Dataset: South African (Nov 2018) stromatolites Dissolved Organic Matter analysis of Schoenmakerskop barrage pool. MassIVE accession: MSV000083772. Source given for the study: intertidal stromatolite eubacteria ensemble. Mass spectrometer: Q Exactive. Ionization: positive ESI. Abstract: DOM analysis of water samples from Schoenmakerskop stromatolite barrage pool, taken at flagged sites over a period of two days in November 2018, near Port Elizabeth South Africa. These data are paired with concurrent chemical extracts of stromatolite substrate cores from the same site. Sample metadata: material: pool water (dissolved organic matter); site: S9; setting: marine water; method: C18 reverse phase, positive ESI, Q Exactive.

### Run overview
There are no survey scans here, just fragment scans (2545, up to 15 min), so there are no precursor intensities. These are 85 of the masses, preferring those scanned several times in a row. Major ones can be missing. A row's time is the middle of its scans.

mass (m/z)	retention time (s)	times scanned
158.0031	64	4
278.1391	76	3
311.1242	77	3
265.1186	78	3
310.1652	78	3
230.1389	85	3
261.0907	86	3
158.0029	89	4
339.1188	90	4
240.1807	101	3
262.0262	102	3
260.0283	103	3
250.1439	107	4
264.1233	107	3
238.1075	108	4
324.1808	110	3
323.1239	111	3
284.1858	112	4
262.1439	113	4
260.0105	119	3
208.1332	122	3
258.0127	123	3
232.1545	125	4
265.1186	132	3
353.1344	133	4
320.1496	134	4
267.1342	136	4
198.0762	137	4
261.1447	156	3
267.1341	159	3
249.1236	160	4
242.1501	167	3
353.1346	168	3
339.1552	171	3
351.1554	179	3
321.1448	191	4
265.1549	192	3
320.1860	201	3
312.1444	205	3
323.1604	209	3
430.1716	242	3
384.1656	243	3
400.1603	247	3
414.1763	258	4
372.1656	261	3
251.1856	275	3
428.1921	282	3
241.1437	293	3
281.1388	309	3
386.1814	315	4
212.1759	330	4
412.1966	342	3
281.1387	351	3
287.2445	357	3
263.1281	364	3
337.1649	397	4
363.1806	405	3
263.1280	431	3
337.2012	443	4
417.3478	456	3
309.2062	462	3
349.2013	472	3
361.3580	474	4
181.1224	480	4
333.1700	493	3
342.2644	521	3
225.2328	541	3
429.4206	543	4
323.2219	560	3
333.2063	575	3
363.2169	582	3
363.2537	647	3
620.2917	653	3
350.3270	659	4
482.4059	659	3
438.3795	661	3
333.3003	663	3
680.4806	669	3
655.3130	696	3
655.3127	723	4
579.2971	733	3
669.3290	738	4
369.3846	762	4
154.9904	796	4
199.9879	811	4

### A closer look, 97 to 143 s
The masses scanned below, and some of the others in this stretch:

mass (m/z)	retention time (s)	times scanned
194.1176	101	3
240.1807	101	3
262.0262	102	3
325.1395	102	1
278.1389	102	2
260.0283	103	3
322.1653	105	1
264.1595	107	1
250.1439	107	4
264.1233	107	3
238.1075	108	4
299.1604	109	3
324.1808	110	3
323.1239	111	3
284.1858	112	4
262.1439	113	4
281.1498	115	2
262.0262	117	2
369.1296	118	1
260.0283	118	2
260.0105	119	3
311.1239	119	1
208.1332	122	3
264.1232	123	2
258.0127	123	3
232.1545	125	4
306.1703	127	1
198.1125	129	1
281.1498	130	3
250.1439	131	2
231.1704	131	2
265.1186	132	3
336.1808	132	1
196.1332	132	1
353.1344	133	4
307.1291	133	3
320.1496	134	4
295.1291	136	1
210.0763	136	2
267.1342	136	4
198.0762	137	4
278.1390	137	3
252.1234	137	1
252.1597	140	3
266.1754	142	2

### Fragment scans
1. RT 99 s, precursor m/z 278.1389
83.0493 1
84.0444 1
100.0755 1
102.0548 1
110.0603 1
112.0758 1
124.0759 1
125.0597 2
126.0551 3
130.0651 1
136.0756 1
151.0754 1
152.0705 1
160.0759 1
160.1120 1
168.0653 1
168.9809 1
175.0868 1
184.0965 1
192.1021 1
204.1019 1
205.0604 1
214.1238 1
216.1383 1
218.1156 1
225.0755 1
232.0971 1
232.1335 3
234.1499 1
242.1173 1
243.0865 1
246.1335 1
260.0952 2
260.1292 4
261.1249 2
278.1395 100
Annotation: Composition C15H20NO4+; not identified further.
Peaks:
- 278.1395 = C15H20NO4+ precursor
- 242.1173 = C15H16NO2+
- 232.1335 = C14H18NO2+
- 232.0971 = C13H14NO3+
- 216.1383 = C14H18NO+
- 204.1019 = C12H14NO2+
- 192.1021 = C11H14NO2+
- 184.0965 = C9H14NO3+
- 168.0653 = C8H10NO3+
- 160.1120 = C11H14N+
- 160.0759 = C10H10NO+
- 152.0705 = C8H10NO2+
- 151.0754 = C9H11O2+
- 136.0756 = C8H10NO+
- 130.0651 = C9H8N+
- 126.0551 = C6H8NO2+
- 125.0597 = C7H9O2+
- 124.0759 = C7H10NO+
- 112.0758 = C6H10NO+
- 110.0603 = C6H8NO+
- 102.0548 = C4H8NO2+
- 100.0755 = C5H10NO+
- 84.0444 = C4H6NO+
- 83.0493 = C5H7O+

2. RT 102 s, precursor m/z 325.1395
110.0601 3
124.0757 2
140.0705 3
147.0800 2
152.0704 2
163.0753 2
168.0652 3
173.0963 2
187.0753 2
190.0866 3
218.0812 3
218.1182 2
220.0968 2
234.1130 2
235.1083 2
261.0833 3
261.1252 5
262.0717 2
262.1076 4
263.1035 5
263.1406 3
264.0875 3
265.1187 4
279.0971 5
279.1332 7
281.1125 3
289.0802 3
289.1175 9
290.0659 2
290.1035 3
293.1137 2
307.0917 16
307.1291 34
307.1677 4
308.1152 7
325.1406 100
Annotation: C15H21N2O6+; most likely C15H20N2O6 as [M+H]+. No structure assigned.
Peaks:
- 325.1406 = C15H21N2O6+ precursor
- 307.1291 = C15H19N2O5+
- 293.1137 = C14H17N2O5+
- 289.1175 = C15H17N2O4+
- 281.1125 = C13H17N2O5+
- 279.1332 = C14H19N2O4+
- 279.0971 = C13H15N2O5+
- 265.1187 = C13H17N2O4+
- 264.0875 = C13H14NO5+
- 263.1035 = C13H15N2O4+
- 262.1076 = C14H16NO4+
- 262.0717 = C13H12NO5+
- 235.1083 = C12H15N2O3+
- 234.1130 = C13H16NO3+
- 220.0968 = C12H14NO3+
- 218.1182 = C13H16NO2+
- 218.0812 = C12H12NO3+
- 190.0866 = C11H12NO2+
- 187.0753 = C12H11O2+
- 173.0963 = C12H13O+
- 168.0652 = C8H10NO3+
- 163.0753 = C10H11O2+
- 152.0704 = C8H10NO2+
- 147.0800 = C10H11O+
- 140.0705 = C7H10NO2+
- 124.0757 = C7H10NO+
- 110.0601 = C6H8NO+

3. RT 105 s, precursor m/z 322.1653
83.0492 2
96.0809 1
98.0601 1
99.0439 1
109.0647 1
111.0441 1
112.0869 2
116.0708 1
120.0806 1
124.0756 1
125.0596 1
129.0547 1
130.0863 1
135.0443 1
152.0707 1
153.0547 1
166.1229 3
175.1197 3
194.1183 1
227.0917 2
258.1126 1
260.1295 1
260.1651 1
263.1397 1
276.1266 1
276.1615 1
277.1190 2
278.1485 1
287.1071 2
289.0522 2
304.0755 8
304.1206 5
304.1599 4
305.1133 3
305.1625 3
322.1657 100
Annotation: Ion formula probably C17H24NO5+.
Peaks:
- 322.1657 = C17H24NO5+ precursor
- 305.1625 = C17H23NO4+•
- 260.1651 = C16H22NO2+
- 258.1126 = C15H16NO3+
- 227.0917 = C11H15O5+
- 194.1183 = C11H16NO2+
- 166.1229 = C10H16NO+
- 153.0547 = C8H9O3+
- 152.0707 = C8H10NO2+
- 135.0443 = C8H7O2+
- 130.0863 = C6H12NO2+
- 129.0547 = C6H9O3+
- 125.0596 = C7H9O2+
- 124.0756 = C7H10NO+
- 120.0806 = C8H10N+
- 116.0708 = C5H10NO2+
- 111.0441 = C6H7O2+
- 109.0647 = C7H9O+
- 99.0439 = C5H7O2+
- 98.0601 = C5H8NO+
- 96.0809 = C6H10N+
- 83.0492 = C5H7O+

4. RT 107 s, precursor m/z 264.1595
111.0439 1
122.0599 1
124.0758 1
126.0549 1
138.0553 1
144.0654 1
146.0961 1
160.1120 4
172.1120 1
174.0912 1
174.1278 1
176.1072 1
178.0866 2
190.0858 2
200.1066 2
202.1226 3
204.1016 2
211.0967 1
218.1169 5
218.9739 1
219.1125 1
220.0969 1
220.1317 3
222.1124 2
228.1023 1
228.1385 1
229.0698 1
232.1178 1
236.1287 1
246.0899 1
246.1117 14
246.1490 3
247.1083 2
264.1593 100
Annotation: Ion formula probably C15H22NO3+. A better scan would help confirm this.
Peaks:
- 264.1593 = C15H22NO3+ precursor
- 246.1490 = C15H20NO2+
- 236.1287 = C13H18NO3+
- 228.1385 = C15H18NO+
- 222.1124 = C12H16NO3+
- 220.0969 = C12H14NO3+
- 218.1169 = C13H16NO2+
- 204.1016 = C12H14NO2+
- 202.1226 = C13H16NO+
- 200.1066 = C13H14NO+
- 190.0858 = C11H12NO2+
- 178.0866 = C10H12NO2+
- 176.1072 = C11H14NO+
- 174.1278 = C12H16N+
- 174.0912 = C11H12NO+
- 172.1120 = C12H14N+
- 160.1120 = C11H14N+
- 146.0961 = C10H12N+
- 144.0654 = C6H10NO3+
- 138.0553 = C7H8NO2+
- 126.0549 = C6H8NO2+
- 124.0758 = C7H10NO+
- 122.0599 = C7H8NO+
- 111.0439 = C6H7O2+

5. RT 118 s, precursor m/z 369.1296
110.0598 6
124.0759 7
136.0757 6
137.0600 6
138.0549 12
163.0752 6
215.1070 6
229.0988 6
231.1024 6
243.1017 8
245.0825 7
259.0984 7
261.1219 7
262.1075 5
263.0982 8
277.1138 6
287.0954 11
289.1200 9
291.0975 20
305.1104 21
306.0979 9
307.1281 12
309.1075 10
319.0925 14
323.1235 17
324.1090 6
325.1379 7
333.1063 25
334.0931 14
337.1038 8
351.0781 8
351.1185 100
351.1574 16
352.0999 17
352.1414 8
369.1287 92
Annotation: Composition C16H21N2O8+; not identified further.
Peaks:
- 369.1287 = C16H21N2O8+ precursor
- 351.1185 = C16H19N2O7+
- 337.1038 = C15H17N2O7+
- 334.0931 = C16H16NO7+
- 323.1235 = C15H19N2O6+
- 319.0925 = C15H15N2O6+
- 309.1075 = C14H17N2O6+
- 307.1281 = C15H19N2O5+
- 306.0979 = C15H16NO6+
- 305.1104 = C12H19NO8+•
- 291.0975 = C14H15N2O5+
- 262.1075 = C14H16NO4+
- 243.1017 = C15H15O3+
- 231.1024 = C14H15O3+
- 215.1070 = C14H15O2+
- 163.0752 = C10H11O2+
- 138.0549 = C7H8NO2+
- 137.0600 = C8H9O2+
- 136.0757 = C8H10NO+
- 124.0759 = C7H10NO+
- 110.0598 = C6H8NO+

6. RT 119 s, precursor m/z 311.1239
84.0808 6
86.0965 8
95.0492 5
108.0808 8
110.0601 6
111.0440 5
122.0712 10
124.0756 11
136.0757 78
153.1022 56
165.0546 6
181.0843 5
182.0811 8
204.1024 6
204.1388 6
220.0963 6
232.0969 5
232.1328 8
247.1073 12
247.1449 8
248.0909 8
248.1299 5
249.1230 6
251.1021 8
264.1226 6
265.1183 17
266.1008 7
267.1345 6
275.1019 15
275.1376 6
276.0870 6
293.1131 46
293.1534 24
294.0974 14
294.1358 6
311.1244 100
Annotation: [M+H]+ of C14H18N2O6; a weak lead is NC(=O)CCC(NC(Cc1ccc(O)cc1)C(=O)O)C(=O)O or something close to it. Likely class: Carboxylic acids and derivatives.
Peaks:
- 311.1244 = C14H19N2O6+ precursor
- 294.0974 = C14H16NO6+
- 293.1131 = C14H17N2O5+
- 276.0870 = C14H14NO5+
- 275.1019 = C14H15N2O4+
- 267.1345 = C13H19N2O4+
- 265.1183 = C13H17N2O4+
- 251.1021 = C12H15N2O4+
- 249.1230 = C13H17N2O3+
- 248.0909 = C13H14NO4+
- 247.1073 = C13H15N2O3+
- 232.0969 = C13H14NO3+
- 220.0963 = C12H14NO3+
- 204.1388 = C13H18NO+
- 204.1024 = C12H14NO2+
- 182.0811 = C9H12NO3+
- 165.0546 = C9H9O3+
- 153.1022 = C8H13N2O+
- 136.0757 = C8H10NO+
- 124.0756 = C7H10NO+
- 111.0440 = C6H7O2+
- 110.0601 = C6H8NO+
- 108.0808 = C7H10N+
- 95.0492 = C6H7O+
- 86.0965 = C5H12N+
- 84.0808 = C5H10N+
Chance of each structure for C14H18N2O6 [M+H]+:
- NC(=O)CCC(NC(Cc1ccc(O)cc1)C(=O)O)C(=O)O (0.17)
- other (0.83)

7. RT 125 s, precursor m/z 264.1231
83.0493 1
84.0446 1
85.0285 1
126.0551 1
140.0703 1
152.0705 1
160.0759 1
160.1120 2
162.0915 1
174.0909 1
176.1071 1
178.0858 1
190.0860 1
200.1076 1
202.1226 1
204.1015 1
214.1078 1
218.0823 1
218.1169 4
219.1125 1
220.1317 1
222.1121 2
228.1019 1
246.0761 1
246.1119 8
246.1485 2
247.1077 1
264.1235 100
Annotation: Composition C14H18NO4+; not identified further.
Peaks:
- 264.1235 = C14H18NO4+ precursor
- 246.1119 = C14H16NO3+
- 228.1019 = C14H14NO2+
- 222.1121 = C12H16NO3+
- 218.1169 = C13H16NO2+
- 214.1078 = C10H16NO4+
- 204.1015 = C12H14NO2+
- 202.1226 = C13H16NO+
- 200.1076 = C13H14NO+
- 190.0860 = C11H12NO2+
- 178.0858 = C10H12NO2+
- 176.1071 = C11H14NO+
- 174.0909 = C11H12NO+
- 162.0915 = C10H12NO+
- 160.1120 = C11H14N+
- 160.0759 = C10H10NO+
- 152.0705 = C8H10NO2+
- 140.0703 = C7H10NO2+
- 126.0551 = C6H8NO2+
- 85.0285 = C4H5O2+
- 84.0446 = C4H6NO+
- 83.0493 = C5H7O+

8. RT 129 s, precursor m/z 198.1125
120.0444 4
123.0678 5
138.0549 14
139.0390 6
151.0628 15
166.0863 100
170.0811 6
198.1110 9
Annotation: C10H16NO3+; most likely C10H15NO3 as [M+H]+. No structure assigned.
Peaks:
- 198.1110 = C10H16NO3+ precursor
- 170.0811 = C8H12NO3+
- 166.0863 = C9H12NO2+
- 151.0628 = C8H9NO2+•
- 139.0390 = C7H7O3+
- 138.0549 = C7H8NO2+
- 120.0444 = C7H6NO+

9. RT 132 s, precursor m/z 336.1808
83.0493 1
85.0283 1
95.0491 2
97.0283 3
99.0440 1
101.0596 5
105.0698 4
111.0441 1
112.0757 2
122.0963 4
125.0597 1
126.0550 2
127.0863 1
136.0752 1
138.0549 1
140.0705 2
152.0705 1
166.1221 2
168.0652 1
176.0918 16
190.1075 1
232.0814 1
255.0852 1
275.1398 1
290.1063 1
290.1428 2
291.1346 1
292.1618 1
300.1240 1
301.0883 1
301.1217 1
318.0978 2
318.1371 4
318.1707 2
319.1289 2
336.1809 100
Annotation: Ion formula probably C18H26NO5+. The call may need more than this one scan.
Peaks:
- 336.1809 = C18H26NO5+ precursor
- 318.1707 = C18H24NO4+
- 190.1075 = C8H16NO4+
- 176.0918 = C7H14NO4+
- 168.0652 = C8H10NO3+
- 166.1221 = C10H16NO+
- 152.0705 = C8H10NO2+
- 125.0597 = C7H9O2+
- 111.0441 = C6H7O2+
- 105.0698 = C8H9+
- 101.0596 = C5H9O2+
- 99.0440 = C5H7O2+
- 97.0283 = C5H5O2+
- 95.0491 = C6H7O+
- 85.0283 = C4H5O2+
- 83.0493 = C5H7O+

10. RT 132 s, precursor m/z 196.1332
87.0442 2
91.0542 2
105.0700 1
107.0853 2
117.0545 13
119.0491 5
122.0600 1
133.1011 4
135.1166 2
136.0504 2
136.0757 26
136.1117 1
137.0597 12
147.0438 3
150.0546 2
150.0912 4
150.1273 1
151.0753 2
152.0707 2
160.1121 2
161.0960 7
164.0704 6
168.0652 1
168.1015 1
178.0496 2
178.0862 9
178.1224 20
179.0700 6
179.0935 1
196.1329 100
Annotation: Composition C11H18NO2+; not identified further.
Peaks:
- 196.1329 = C11H18NO2+ precursor
- 178.1224 = C11H16NO+
- 168.1015 = C9H14NO2+
- 161.0960 = C11H13O+
- 160.1121 = C11H14N+
- 152.0707 = C8H10NO2+
- 151.0753 = C9H11O2+
- 150.1273 = C10H16N+
- 150.0912 = C9H12NO+
- 137.0597 = C8H9O2+
- 136.1117 = C9H14N+
- 136.0757 = C8H10NO+
- 135.1166 = C10H15+
- 133.1011 = C10H13+
- 122.0600 = C7H8NO+
- 119.0491 = C8H7O+
- 107.0853 = C8H11+
- 105.0700 = C8H9+
- 91.0542 = C7H7+
- 87.0442 = C4H7O2+

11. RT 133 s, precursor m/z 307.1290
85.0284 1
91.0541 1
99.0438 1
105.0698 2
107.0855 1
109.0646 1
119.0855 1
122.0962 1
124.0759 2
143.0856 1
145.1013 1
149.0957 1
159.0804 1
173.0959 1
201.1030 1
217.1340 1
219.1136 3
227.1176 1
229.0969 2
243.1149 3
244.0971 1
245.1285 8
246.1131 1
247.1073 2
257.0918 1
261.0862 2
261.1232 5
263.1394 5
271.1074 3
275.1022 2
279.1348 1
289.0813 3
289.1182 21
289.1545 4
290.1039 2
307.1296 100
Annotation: Composition C15H19N2O5+; not identified further.
Peaks:
- 307.1296 = C15H19N2O5+ precursor
- 289.1182 = C15H17N2O4+
- 279.1348 = C14H19N2O4+
- 275.1022 = C14H15N2O4+
- 271.1074 = C15H15N2O3+
- 263.1394 = C14H19N2O3+
- 261.1232 = C14H17N2O3+
- 261.0862 = C13H13N2O4+
- 257.0918 = C14H13N2O3+
- 247.1073 = C13H15N2O3+
- 246.1131 = C14H16NO3+
- 245.1285 = C14H17N2O2+
- 244.0971 = C14H14NO3+
- 229.0969 = C13H13N2O2+
- 227.1176 = C14H15N2O+
- 219.1136 = C12H15N2O2+
- 217.1340 = C13H17N2O+
- 201.1030 = C12H13N2O+
- 173.0959 = C12H13O+
- 159.0804 = C11H11O+
- 149.0957 = C10H13O+
- 145.1013 = C11H13+
- 143.0856 = C11H11+
- 124.0759 = C7H10NO+
- 122.0962 = C8H12N+
- 119.0855 = C9H11+
- 109.0646 = C7H9O+
- 107.0855 = C8H11+
- 105.0698 = C8H9+
- 99.0438 = C5H7O2+
- 91.0541 = C7H7+
- 85.0284 = C4H5O2+

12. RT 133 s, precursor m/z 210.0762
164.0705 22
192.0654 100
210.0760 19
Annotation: C10H12NO4+; most likely C10H11NO4 as [M+H]+. No structure assigned.
Peaks:
- 210.0760 = C10H12NO4+ precursor
- 192.0654 = C10H10NO3+
- 164.0705 = C9H10NO2+
Chance of each structure for C10H11NO4 [M+H]+:
- 4-Hydroxyphenylacetylglycine, O=C(O)CNC(=O)Cc1ccc(O)cc1 (0.13)
- N-Formyl-tyrosine, O=CNC(Cc1ccc(O)cc1)C(=O)O (0.03)
- other (0.84)

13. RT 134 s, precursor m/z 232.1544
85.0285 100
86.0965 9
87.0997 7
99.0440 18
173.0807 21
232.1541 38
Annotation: Lipid: CAR 4:0 (C11H21NO4, [M+H]+).
Peaks:
- 232.1541 = C11H22NO4+ precursor
- 173.0807 = C8H13O4+
- 99.0440 = C5H7O2+
- 86.0965 = C5H12N+
- 85.0285 = C4H5O2+

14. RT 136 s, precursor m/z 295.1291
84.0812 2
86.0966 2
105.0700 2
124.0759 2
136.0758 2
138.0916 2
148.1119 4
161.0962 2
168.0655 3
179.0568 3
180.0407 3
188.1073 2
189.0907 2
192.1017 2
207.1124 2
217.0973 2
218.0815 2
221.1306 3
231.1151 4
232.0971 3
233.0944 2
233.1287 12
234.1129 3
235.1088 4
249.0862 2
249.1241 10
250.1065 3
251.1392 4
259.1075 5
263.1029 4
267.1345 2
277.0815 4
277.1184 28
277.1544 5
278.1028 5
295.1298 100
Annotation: Composition C14H19N2O5+; not identified further.
Peaks:
- 295.1298 = C14H19N2O5+ precursor
- 278.1028 = C14H16NO5+
- 277.1184 = C14H17N2O4+
- 267.1345 = C13H19N2O4+
- 263.1029 = C13H15N2O4+
- 259.1075 = C14H15N2O3+
- 251.1392 = C13H19N2O3+
- 250.1065 = C13H16NO4+
- 249.1241 = C13H17N2O3+
- 249.0862 = C12H13N2O4+
- 234.1129 = C13H16NO3+
- 233.1287 = C13H17N2O2+
- 232.0971 = C13H14NO3+
- 218.0815 = C12H12NO3+
- 217.0973 = C12H13N2O2+
- 207.1124 = C11H15N2O2+
- 192.1017 = C11H14NO2+
- 189.0907 = C12H13O2+
- 188.1073 = C12H14NO+
- 179.0568 = C9H9NO3+•
- 168.0655 = C8H10NO3+
- 161.0962 = C11H13O+
- 148.1119 = C10H14N+
- 138.0916 = C8H12NO+
- 136.0758 = C8H10NO+
- 124.0759 = C7H10NO+
- 105.0700 = C8H9+
- 86.0966 = C5H12N+
- 84.0812 = C5H10N+

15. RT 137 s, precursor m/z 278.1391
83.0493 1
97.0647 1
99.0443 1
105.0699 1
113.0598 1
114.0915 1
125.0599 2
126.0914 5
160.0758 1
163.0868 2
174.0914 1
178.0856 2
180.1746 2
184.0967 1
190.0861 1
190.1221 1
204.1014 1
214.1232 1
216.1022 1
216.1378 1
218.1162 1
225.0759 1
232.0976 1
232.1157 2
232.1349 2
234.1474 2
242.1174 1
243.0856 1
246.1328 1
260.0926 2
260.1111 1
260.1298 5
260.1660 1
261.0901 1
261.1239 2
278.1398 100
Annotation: C15H20NO4+; most likely C15H19NO4 as [M+H]+. No structure assigned.
Peaks:
- 278.1398 = C15H20NO4+ precursor
- 242.1174 = C15H16NO2+
- 232.0976 = C13H14NO3+
- 216.1378 = C14H18NO+
- 216.1022 = C13H14NO2+
- 214.1232 = C14H16NO+
- 204.1014 = C12H14NO2+
- 190.1221 = C12H16NO+
- 190.0861 = C11H12NO2+
- 184.0967 = C9H14NO3+
- 178.0856 = C10H12NO2+
- 174.0914 = C11H12NO+
- 160.0758 = C10H10NO+
- 126.0914 = C7H12NO+
- 125.0599 = C7H9O2+
- 114.0915 = C6H12NO+
- 113.0598 = C6H9O2+
- 105.0699 = C8H9+
- 99.0443 = C5H7O2+
- 97.0647 = C6H9O+
- 83.0493 = C5H7O+

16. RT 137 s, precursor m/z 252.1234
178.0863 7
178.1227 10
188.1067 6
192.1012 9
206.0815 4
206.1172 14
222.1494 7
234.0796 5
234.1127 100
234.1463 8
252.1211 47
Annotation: C13H18NO4+; most likely C13H17NO4 as [M+H]+. No structure assigned.
Peaks:
- 252.1211 = C13H18NO4+ precursor
- 234.1127 = C13H16NO3+
- 206.1172 = C12H16NO2+
- 206.0815 = C11H12NO3+
- 192.1012 = C11H14NO2+
- 188.1067 = C12H14NO+
- 178.1227 = C11H16NO+
- 178.0863 = C10H12NO2+

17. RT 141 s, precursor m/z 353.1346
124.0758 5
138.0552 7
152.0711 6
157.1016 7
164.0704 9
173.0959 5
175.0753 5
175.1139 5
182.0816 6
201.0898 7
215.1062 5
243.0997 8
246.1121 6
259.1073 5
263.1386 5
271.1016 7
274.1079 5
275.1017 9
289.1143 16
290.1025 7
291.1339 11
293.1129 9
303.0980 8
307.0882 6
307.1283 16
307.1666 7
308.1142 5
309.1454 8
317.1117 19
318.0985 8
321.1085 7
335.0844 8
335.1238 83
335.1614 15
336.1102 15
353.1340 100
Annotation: Ion formula probably C16H21N2O7+.
Peaks:
- 353.1340 = C16H21N2O7+ precursor
- 335.1238 = C16H19N2O6+
- 321.1085 = C15H17N2O6+
- 309.1454 = C15H21N2O5+
- 307.1283 = C15H19N2O5+
- 303.0980 = C15H15N2O5+
- 293.1129 = C14H17N2O5+
- 291.1339 = C15H19N2O4+
- 290.1025 = C15H16NO5+
- 275.1017 = C14H15N2O4+
- 274.1079 = C15H16NO4+
- 263.1386 = C14H19N2O3+
- 259.1073 = C14H15N2O3+
- 246.1121 = C14H16NO3+
- 215.1062 = C14H15O2+
- 182.0816 = C9H12NO3+
- 175.0753 = C11H11O2+
- 173.0959 = C12H13O+
- 164.0704 = C9H10NO2+
- 157.1016 = C12H13+
- 152.0711 = C8H10NO2+
- 138.0552 = C7H8NO2+
- 124.0758 = C7H10NO+

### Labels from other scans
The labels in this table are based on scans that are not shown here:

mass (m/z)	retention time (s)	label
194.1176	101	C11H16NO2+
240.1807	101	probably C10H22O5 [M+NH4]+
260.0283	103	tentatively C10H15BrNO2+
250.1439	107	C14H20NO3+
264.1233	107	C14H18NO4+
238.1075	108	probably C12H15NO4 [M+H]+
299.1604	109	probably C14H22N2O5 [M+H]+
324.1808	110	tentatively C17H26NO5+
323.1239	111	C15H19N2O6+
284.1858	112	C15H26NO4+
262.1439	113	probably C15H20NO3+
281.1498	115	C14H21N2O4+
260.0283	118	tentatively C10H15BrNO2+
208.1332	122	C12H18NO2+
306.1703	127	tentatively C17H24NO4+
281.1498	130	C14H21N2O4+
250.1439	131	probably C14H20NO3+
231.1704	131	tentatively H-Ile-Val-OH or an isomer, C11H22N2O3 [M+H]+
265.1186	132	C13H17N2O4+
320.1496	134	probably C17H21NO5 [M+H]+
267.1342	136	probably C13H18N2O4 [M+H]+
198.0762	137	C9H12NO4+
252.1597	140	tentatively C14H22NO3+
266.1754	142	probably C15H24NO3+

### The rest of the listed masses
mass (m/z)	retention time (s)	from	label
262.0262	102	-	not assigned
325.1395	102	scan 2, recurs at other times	probably C15H20N2O6 [M+H]+ (perhaps background, or a peak's tail)
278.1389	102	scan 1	C15H20NO4+
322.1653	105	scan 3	tentatively C17H24NO5+
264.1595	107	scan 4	tentatively C15H22NO3+
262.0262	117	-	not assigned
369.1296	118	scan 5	C16H21N2O8+
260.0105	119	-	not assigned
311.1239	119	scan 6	tentatively NC(=O)CCC(NC(Cc1ccc(O)cc1)C(=O)O)C(=O)O or an isomer, C14H18N2O6 [M+H]+
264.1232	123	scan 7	C14H18NO4+
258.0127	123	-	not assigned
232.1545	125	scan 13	CAR 4:0, C11H21NO4 [M+H]+
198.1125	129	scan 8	probably C10H15NO3 [M+H]+
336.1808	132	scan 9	tentatively C18H26NO5+
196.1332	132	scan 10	C11H18NO2+
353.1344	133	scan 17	tentatively C16H21N2O7+
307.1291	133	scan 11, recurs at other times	C15H19N2O5+ (perhaps background, or a peak's tail)
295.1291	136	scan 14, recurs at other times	C14H19N2O5+ (perhaps background, or a peak's tail)
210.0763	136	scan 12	probably C10H11NO4 [M+H]+
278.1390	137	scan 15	probably C15H19NO4 [M+H]+
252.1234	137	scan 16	probably C13H17NO4 [M+H]+